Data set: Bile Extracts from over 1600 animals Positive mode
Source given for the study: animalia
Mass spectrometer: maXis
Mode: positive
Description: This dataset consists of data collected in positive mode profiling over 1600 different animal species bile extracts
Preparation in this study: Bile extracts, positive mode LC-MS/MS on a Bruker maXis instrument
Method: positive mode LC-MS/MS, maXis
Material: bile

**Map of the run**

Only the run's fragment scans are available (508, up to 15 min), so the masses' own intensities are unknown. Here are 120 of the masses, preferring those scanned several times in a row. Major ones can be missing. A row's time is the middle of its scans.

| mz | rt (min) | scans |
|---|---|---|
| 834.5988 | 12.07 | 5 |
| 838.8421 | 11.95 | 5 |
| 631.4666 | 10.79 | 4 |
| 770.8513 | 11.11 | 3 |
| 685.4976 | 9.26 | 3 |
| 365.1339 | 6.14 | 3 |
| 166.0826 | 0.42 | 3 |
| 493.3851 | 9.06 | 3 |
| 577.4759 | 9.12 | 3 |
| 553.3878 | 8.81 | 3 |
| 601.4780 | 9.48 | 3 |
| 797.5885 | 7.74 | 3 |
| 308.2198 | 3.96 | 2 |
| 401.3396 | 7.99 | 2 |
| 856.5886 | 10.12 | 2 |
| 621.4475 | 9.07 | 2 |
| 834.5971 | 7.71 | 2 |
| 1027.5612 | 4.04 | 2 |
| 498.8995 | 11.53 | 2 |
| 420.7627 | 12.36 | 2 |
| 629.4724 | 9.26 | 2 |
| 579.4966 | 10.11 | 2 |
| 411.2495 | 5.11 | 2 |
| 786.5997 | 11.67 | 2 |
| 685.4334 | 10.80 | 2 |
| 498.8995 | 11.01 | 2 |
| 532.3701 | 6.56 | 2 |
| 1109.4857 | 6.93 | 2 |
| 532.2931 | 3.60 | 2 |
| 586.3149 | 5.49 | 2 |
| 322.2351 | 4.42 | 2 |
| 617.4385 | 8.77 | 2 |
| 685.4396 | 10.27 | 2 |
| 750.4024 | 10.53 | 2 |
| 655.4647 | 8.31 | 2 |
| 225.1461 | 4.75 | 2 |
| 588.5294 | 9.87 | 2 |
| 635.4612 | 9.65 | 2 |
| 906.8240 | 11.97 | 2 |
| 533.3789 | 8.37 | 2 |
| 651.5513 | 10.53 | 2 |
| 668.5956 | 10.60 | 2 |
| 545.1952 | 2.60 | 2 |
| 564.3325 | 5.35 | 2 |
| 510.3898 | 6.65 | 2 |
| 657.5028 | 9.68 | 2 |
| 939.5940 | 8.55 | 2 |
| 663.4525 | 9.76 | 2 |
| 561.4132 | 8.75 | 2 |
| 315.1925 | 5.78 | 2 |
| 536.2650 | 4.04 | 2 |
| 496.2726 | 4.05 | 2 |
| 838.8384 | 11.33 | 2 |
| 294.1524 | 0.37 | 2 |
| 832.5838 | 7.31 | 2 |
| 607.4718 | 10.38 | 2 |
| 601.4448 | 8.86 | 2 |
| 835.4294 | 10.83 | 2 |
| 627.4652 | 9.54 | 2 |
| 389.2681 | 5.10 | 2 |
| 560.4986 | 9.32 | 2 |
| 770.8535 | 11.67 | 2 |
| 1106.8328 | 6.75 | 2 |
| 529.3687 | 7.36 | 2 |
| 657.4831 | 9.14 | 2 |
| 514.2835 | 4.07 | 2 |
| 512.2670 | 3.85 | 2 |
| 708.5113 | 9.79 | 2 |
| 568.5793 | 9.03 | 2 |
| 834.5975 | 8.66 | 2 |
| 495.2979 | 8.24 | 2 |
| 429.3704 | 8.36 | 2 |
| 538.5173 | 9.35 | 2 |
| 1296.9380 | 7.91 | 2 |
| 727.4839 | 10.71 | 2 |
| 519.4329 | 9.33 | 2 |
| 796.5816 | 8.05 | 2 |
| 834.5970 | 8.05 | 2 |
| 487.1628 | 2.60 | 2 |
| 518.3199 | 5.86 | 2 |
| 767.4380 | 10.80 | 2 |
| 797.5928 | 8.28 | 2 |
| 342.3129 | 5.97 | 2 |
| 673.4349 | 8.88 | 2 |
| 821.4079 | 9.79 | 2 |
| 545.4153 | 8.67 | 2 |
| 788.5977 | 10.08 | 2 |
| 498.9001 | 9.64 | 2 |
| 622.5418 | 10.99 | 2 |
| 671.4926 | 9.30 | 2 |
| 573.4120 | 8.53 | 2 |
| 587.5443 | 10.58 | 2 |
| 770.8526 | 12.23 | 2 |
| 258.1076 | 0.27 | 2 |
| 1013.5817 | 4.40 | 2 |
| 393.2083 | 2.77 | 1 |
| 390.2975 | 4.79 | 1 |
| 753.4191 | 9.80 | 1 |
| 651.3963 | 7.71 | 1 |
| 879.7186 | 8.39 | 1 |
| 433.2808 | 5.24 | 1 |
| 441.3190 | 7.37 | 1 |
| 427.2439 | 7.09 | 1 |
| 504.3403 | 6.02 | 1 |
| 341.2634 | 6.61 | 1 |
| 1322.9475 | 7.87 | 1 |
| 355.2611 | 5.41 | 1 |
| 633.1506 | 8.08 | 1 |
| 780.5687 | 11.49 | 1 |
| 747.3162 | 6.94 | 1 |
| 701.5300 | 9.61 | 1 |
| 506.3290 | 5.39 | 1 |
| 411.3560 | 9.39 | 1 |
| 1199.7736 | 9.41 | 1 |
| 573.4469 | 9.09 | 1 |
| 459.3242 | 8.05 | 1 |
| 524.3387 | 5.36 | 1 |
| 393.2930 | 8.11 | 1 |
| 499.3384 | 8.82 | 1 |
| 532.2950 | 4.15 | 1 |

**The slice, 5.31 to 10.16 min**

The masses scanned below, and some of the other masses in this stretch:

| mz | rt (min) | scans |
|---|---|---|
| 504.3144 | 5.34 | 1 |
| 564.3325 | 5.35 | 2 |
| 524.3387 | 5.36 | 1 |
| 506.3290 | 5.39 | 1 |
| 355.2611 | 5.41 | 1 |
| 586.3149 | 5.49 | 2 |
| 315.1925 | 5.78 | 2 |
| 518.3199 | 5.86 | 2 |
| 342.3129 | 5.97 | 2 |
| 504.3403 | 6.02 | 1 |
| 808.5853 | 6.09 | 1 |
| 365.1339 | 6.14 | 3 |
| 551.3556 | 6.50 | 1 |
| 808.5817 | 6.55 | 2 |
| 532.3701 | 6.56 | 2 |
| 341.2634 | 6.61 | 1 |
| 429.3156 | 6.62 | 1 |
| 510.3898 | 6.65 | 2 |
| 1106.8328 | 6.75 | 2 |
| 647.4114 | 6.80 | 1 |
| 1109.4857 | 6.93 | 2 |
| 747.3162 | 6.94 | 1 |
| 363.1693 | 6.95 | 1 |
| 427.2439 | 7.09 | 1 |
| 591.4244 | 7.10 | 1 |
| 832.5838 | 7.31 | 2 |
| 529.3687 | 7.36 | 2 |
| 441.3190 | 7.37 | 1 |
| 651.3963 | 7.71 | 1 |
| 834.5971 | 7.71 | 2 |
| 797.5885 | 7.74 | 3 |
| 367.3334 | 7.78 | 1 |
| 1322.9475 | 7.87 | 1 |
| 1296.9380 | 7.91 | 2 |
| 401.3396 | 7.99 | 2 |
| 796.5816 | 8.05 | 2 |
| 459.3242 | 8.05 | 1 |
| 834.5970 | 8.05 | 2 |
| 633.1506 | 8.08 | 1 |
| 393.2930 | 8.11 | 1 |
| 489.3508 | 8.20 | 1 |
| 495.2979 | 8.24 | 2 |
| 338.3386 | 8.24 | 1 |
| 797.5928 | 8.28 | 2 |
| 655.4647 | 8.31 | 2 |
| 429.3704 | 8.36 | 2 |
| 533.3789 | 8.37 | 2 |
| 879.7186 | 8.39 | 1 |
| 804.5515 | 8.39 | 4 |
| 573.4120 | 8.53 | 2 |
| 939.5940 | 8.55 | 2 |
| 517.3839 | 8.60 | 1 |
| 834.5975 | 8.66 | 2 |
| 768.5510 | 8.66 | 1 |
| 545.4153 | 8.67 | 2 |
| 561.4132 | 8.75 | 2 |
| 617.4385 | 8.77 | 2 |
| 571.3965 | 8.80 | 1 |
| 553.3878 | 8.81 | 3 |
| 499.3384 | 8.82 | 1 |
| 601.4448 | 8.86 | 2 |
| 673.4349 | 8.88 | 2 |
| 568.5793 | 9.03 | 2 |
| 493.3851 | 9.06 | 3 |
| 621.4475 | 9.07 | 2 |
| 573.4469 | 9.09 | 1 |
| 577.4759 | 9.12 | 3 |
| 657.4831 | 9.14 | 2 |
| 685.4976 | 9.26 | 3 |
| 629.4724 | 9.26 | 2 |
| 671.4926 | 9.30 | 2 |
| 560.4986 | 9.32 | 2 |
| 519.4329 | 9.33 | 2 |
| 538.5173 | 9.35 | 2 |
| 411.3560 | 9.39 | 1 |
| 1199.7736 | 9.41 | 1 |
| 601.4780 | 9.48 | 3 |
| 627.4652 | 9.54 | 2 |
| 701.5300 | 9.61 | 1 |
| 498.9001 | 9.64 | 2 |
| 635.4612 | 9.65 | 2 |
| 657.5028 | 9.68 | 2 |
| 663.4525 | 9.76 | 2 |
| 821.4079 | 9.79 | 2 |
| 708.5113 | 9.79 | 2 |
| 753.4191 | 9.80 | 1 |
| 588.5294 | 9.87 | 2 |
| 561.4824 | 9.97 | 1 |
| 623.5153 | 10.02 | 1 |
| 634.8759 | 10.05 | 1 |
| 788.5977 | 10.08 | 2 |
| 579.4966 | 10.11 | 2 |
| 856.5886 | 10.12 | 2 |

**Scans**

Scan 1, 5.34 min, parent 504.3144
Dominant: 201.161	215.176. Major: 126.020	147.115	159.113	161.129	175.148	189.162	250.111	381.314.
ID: No formula scored well. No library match.

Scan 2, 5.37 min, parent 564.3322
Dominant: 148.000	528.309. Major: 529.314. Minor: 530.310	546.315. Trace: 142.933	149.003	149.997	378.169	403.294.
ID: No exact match. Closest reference: Taurodeoxycholic acid, CC(CCC(=O)NCCS(=O)(=O)O)C1CCC2C3CCC4CC(O)CCC4(C)C3CC(O)C12C ([M+Na]+ 522.2860), shifted by +42.0470 (+C3H6). 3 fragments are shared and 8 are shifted. So [M+Na]+ of C29H51NO6S. The link is tentative.
Fragment ions: m/z 148.000 C5H3NNaO3+ | m/z 149.997 C5H5NNaOS+ | m/z 378.169 C18H29NNaO4S+

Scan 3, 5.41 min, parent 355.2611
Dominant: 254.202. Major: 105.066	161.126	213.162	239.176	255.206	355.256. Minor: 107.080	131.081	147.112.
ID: Ion formula probably C24H35O2+. Some main peaks are unassigned, so the spectrum may be mixed.

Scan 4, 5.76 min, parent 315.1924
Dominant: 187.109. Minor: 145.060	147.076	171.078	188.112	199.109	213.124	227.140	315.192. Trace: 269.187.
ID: Composition C18H28NaO3+; not identified further. Another ion of the same compound would help confirm this. Estimated probability 0.94.
Fragment ions: m/z 171.078 C10H12NaO+ | m/z 187.109 C11H16NaO+ | m/z 199.109 C12H16NaO+ | m/z 213.124 C13H18NaO+ | m/z 227.140 C14H20NaO+ (loss of C4H8O2) | m/z 269.187 C17H26NaO+ (loss of CH2O2) | m/z 315.192 precursor

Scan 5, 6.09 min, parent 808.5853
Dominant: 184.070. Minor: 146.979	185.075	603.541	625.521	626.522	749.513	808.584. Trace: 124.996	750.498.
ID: Composition C46H83NO8P+; not identified further. This scan alone may not settle the call.

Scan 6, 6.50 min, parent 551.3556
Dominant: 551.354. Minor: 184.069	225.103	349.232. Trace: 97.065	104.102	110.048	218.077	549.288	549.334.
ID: Ion formula probably C29H52NaO8+. This scan alone may not settle the call. Estimated probability 0.89.
Fragment ions: m/z 97.065 C6H9O+ | m/z 349.232 C19H34NaO4+ | m/z 551.354 precursor

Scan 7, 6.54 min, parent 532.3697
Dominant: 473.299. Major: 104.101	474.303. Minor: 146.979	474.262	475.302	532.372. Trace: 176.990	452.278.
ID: Tentatively the lipid PC O-18:0 (C26H56NO6P, [M+Na]+). Estimated probability 0.57.
Fragment ions: m/z 473.299 C23H47NaO6P+ (loss of C3H9N) | m/z 532.372 precursor

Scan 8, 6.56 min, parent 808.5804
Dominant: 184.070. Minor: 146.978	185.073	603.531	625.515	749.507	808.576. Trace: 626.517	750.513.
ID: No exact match. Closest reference: PC 36:1 ([M+Na]+ 810.5983), shifted by -2.0157 (-H2). (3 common, 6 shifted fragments) Likely C44H84NO8P, observed as [M+Na]+. The scaffold is a hypothesis.
Fragment ions: m/z 749.507 C41H75NaO8P+ (loss of C3H9N) | m/z 808.576 precursor

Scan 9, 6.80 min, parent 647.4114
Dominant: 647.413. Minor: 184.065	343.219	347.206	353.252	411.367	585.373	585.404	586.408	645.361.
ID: Ion formula probably C35H60NaO9+. This scan alone may not settle the call.

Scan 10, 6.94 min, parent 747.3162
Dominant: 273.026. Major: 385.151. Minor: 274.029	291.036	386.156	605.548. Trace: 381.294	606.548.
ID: Composition C40H54NaO8P2+; not identified further. Estimated probability 0.98.

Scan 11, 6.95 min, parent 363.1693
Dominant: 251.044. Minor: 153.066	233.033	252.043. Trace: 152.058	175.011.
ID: Likely 2-Ethylhexyl diphenyl phosphate, CCCCC(CC)COP(=O)(Oc1ccccc1)Oc1ccccc1 (C20H27O4P, [M+H]+). Estimated probability 0.85.
Fragment ions: m/z 153.066 C5H14O3P+ | m/z 251.044 C12H12O4P+ (piece *OP(=O)(Oc1ccccc1)Oc1ccccc1)
Structure candidates for C20H27O4P [M+H]+, most likely first: 0.85 2-Ethylhexyl diphenyl phosphate, CCCCC(CC)COP(=O)(Oc1ccccc1)Oc1ccccc1 | 0.04 octyl diphenyl phosphate, CCCCCCCCOP(=O)(Oc1ccccc1)Oc1ccccc1 | 0.11 something else

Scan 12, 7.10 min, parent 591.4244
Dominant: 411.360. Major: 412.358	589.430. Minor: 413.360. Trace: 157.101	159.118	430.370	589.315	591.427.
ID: Ion formula probably C35H59O7+. Estimated probability 0.67.
Fragment ions: m/z 411.360 C29H47O+ | m/z 591.427 precursor
Structure candidates for C35H58O7 [M+H]+, most likely first: 0.47 CCC(CCC(C)C1CCC2C3C(=O)C=C4CC(OC5OC(CO)C(O)C(O)C5O)CCC4(C)C3CCC12C)C(C)C | 0.53 something else

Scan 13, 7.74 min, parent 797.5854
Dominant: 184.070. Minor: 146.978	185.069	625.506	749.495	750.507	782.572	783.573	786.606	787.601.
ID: Ion formula probably C45H83NO8P+. The selected precursor is its M+1 isotope peak.

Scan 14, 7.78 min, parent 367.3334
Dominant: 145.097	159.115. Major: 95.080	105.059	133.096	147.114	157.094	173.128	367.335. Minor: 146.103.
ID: Ion formula probably C27H43+. Some main peaks are unassigned, so the spectrum may be mixed.

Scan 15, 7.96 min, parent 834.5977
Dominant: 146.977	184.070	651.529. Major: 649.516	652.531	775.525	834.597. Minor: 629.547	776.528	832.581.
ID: Composition C48H85NO8P+; not identified further. Estimated probability 0.94. Class: Glycerophospholipids. This scan alone may not settle the call.
Fragment ions: m/z 629.547 C41H73O4+ | m/z 775.525 C45H76O8P+ (loss of C3H9N) | m/z 834.597 precursor

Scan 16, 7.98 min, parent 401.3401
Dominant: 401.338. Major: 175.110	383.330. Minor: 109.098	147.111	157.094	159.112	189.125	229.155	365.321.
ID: Composition C27H45O2+; not identified further. This scan alone may not settle the call.

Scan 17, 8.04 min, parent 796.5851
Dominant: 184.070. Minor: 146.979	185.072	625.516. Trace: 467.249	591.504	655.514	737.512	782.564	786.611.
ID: Composition C45H83NO8P+; not identified further.

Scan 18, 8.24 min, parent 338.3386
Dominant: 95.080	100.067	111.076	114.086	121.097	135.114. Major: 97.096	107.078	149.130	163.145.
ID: No formula scored well. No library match.

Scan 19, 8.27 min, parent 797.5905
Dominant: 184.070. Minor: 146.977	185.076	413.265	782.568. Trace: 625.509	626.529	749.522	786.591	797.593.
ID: Composition C45H83NO8P+; not identified further. The selected precursor is its M+1 isotope peak.

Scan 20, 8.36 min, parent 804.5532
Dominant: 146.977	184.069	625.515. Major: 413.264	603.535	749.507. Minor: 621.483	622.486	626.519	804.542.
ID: Ion formula probably C46H79NO8P+. This scan alone may not settle the call.

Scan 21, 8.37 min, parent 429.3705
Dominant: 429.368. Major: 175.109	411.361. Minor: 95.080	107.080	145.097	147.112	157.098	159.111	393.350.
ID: Composition C29H49O2+; not identified further. This scan alone may not settle the call.

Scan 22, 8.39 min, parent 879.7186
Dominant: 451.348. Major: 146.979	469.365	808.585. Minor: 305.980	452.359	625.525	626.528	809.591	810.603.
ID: Ion formula probably C58H96NaO4+. This scan alone may not settle the call. Some main peaks are unassigned, so the spectrum may be mixed.

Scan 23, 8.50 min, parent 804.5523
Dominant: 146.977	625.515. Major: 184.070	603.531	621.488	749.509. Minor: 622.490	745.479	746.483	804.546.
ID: Composition C46H79NO8P+; not identified further. This scan alone may not settle the call.

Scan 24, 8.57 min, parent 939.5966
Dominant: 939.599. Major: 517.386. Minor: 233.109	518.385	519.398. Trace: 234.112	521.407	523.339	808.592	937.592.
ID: Tentatively the lipid PI 40:3 (C49H89O13P, [M+Na]+). This scan alone may not settle the call. Estimated probability 0.69.

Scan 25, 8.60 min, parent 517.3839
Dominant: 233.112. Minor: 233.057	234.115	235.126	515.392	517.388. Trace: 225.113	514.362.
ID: Candidate ion formulas, none certain: C27H53N2O7+, score 0.12. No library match.

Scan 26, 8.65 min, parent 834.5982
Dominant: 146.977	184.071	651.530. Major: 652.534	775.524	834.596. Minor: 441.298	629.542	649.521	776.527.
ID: Ion formula probably C48H85NO8P+. This scan alone may not settle the call. Estimated probability 0.75.
Fragment ions: m/z 775.524 C45H76O8P+ (loss of C3H9N) | m/z 834.596 precursor

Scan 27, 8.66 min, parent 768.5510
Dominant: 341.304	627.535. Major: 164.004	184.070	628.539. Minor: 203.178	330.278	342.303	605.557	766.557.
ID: Composition C43H79NO8P+; not identified further. Estimated probability 1.00.
Fragment ions: m/z 203.178 C15H23+ | m/z 330.278 C22H36NO+ | m/z 341.304 C21H41O3+ | m/z 627.535 C41H71O4+

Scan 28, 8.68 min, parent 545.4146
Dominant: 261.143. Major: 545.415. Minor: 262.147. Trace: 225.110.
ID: Ion formula probably C32H58NaO5+. This scan alone may not settle the call. Some main peaks are unassigned, so the spectrum may be mixed.

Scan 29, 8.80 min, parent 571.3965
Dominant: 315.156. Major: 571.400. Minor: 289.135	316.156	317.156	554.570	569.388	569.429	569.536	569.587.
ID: Ion formula probably C30H60NaO6S+. Another ion of the same compound would help confirm this. Some main peaks are unassigned, so the spectrum may be mixed.

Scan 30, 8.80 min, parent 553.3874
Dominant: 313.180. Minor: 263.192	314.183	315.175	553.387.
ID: Ion C30H58NaO5S+, likely [M+Na]+ of C30H58O5S; structure open. Estimated probability 0.71.
Structure candidates for C30H58O5S [M+Na]+, most likely first: 0.37 Didodecyl 3,3'-sulphinylbispropionate, CCCCCCCCCCCCOC(=O)CC[S+]([O-])CCC(=O)OCCCCCCCCCCCC | 0.63 something else

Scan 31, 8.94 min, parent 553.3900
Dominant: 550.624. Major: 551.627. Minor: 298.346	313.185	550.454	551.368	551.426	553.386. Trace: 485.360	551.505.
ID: Ion formula probably C30H58NaO5S+. This scan alone may not settle the call. Some main peaks are unassigned, so the spectrum may be mixed.

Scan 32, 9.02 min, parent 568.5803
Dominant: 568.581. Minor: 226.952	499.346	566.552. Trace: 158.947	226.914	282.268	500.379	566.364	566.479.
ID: Reads as inorganic or metal-containing ion. This scan alone may not settle the call. Estimated probability 0.78.

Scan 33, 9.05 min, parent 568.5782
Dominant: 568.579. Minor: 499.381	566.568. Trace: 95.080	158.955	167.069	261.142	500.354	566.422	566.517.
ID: Reads as inorganic or metal-containing ion. This scan alone may not settle the call. Estimated probability 0.78.

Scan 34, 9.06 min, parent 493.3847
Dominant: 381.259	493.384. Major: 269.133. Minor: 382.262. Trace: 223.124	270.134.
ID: Ion C28H54NaO5+, likely [M+Na]+ of C28H54O5; structure open. Estimated probability 0.84.
Fragment ions: m/z 381.259 C20H38NaO5+ | m/z 493.384 precursor
Structure candidates for C28H54O5 [M+Na]+, most likely first: 0.21 2-ethylhexyl 6-[6-(2-ethylhexoxy)-6-oxohexoxy]hexanoate, CCCCC(CC)COC(=O)CCCCCOCCCCCC(=O)OCC(CC)CCCC | 0.03 CCCCC(CC)COC(=O)CC(OCC(CC)CCCC)C(=O)OCC(CC)CCCC (in silico) | 0.76 something else

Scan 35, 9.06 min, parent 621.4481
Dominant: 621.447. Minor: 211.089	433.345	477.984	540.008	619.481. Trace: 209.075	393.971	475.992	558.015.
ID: Ion formula probably C38H62NaO5+. Another ion of the same compound would help confirm this.

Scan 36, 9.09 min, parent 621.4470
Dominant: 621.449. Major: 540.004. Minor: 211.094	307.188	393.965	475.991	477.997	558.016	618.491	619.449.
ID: Ion formula probably C38H62NaO5+. Another ion of the same compound would help confirm this.

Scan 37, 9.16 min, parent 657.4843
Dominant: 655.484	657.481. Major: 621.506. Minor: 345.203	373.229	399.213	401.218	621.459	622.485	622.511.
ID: Ion formula probably C39H68NaO6+. The selected precursor is its M+2 isotope peak.

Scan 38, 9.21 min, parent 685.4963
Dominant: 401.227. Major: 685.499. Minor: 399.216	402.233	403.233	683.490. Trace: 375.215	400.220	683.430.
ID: Ion formula probably C40H70NaO7+. Estimated probability 0.64.
Fragment ions: m/z 399.216 C22H32NaO5+ | m/z 401.227 C22H34NaO5+ | m/z 685.499 precursor

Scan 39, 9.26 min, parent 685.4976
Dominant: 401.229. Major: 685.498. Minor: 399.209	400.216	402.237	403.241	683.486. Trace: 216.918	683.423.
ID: Ion formula probably C40H70NaO7+. Estimated probability 0.64.
Fragment ions: m/z 401.229 C22H34NaO5+ | m/z 685.498 precursor

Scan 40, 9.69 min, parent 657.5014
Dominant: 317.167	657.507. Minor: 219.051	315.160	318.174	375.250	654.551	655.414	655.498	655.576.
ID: Ion formula probably C39H70NaO6+. This scan alone may not settle the call.

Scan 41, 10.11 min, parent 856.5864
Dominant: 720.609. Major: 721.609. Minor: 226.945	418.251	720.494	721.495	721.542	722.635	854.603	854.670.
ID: Ion formula probably C48H84NNaO8P+. This scan alone may not settle the call.

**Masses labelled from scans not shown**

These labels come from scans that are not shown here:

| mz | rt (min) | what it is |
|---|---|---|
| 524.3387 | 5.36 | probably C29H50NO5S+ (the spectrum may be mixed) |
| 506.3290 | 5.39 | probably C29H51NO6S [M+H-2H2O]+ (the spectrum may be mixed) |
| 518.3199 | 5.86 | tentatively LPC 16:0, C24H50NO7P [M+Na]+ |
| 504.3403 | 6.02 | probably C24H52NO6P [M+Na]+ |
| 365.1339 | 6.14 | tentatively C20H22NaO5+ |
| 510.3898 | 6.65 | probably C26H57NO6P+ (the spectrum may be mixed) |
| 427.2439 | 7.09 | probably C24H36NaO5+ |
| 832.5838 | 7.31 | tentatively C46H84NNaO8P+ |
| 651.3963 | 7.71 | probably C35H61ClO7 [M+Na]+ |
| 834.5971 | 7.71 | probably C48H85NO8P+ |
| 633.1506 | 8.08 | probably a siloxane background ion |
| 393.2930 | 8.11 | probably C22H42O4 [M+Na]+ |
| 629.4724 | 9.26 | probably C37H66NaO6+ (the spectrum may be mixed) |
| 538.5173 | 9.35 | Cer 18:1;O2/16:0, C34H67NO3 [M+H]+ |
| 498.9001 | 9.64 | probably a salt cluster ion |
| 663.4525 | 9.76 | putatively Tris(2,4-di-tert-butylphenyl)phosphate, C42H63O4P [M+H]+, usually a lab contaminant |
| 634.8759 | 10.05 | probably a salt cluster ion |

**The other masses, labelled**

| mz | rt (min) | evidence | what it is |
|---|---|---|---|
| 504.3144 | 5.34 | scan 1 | unknown |
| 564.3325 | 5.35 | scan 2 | probably C29H51NO6S [M+Na]+ |
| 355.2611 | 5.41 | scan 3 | tentatively C24H35O2+ (the spectrum may be mixed) |
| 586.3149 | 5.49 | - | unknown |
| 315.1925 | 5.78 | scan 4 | probably C18H28NaO3+ |
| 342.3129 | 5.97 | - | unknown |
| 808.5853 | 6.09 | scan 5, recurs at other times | probably C46H83NO8P+ (perhaps background, or a peak's tail) |
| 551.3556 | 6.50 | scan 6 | tentatively C29H52NaO8+ |
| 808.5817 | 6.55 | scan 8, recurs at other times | probably C44H84NO8P [M+Na]+ (perhaps background, or a peak's tail) |
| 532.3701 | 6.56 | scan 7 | tentatively PC O-18:0, C26H56NO6P [M+Na]+ |
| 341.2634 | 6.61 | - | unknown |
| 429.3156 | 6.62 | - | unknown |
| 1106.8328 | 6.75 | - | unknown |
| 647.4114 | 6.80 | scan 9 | tentatively C35H60NaO9+ |
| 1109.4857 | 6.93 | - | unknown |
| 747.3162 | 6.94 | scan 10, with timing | probably [2M+Na]+ of the molecule that gives 363.1693 (likely 2-Ethylhexyl diphenyl phosphate), usually a lab contaminant |
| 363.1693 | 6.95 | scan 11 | likely 2-Ethylhexyl diphenyl phosphate, C20H27O4P [M+H]+, usually a lab contaminant |
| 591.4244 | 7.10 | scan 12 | tentatively C35H59O7+ |
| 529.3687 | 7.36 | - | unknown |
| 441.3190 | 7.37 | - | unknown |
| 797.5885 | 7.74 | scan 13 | perhaps an isotope peak of C45H83NO8P+ |
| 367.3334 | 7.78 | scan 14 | tentatively C27H43+ (the spectrum may be mixed) |
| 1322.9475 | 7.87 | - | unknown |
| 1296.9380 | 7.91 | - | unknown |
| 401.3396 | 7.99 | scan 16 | probably C27H45O2+ |
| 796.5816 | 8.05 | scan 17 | probably C45H83NO8P+ |
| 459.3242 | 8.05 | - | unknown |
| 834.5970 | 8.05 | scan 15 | probably C48H85NO8P+ |
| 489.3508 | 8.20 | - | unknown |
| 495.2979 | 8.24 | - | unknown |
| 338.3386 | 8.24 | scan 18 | unknown |
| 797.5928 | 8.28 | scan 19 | perhaps an isotope peak of C45H83NO8P+ |
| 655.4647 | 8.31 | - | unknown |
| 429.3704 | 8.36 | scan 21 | probably C29H49O2+ |
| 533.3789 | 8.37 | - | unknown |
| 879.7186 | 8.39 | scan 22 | tentatively C58H96NaO4+ (the spectrum may be mixed) |
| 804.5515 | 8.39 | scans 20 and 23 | tentatively C46H79NO8P+ |
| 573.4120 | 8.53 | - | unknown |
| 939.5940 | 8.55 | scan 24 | tentatively PI 40:3, C49H89O13P [M+Na]+ |
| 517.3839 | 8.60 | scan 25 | unknown |
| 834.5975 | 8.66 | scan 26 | tentatively C48H85NO8P+ |
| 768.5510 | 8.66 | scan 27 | C43H79NO8P+ |
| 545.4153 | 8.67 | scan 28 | tentatively C32H58NaO5+ (the spectrum may be mixed) |
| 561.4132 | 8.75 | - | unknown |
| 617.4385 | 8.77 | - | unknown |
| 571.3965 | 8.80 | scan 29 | tentatively C30H60NaO6S+ (the spectrum may be mixed) |
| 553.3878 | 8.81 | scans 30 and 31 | probably C30H58O5S [M+Na]+ |
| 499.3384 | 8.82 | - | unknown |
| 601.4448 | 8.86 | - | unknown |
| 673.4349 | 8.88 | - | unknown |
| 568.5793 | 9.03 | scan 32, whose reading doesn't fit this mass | unknown |
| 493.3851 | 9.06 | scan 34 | probably C28H54O5 [M+Na]+ |
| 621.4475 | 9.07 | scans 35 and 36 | tentatively C38H62NaO5+ |
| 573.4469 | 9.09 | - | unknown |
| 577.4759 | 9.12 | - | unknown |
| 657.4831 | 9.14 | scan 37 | perhaps an isotope peak of C39H68NaO6+ |
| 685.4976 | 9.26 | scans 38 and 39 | tentatively C40H70NaO7+ |
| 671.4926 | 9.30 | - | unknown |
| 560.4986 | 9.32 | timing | probably [M+Na]+ of the molecule that gives 538.5173 (Cer 18:1;O2/16:0) |
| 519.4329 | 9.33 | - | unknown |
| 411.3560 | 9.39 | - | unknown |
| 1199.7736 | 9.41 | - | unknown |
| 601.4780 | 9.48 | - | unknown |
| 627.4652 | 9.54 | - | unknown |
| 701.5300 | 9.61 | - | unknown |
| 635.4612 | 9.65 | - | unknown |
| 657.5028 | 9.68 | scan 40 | tentatively C39H70NaO6+ |
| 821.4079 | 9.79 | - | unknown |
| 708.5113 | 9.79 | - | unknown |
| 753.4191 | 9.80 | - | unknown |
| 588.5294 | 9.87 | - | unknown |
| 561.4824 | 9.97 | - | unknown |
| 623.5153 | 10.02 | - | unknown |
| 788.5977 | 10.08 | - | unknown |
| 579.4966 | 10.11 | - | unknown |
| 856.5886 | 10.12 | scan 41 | tentatively C48H84NNaO8P+ |

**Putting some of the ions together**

- At 6.95 min, 2 masses probably come from one molecule, likely 2-Ethylhexyl diphenyl phosphate (C20H27O4P), usually a lab contaminant: 363.1693 [M+H]+ and 747.3162 [2M+Na]+.
- At 9.35 min, 2 masses probably come from one molecule, Cer 18:1;O2/16:0 (C34H67NO3): 538.5173 [M+H]+ and 560.4986 [M+Na]+.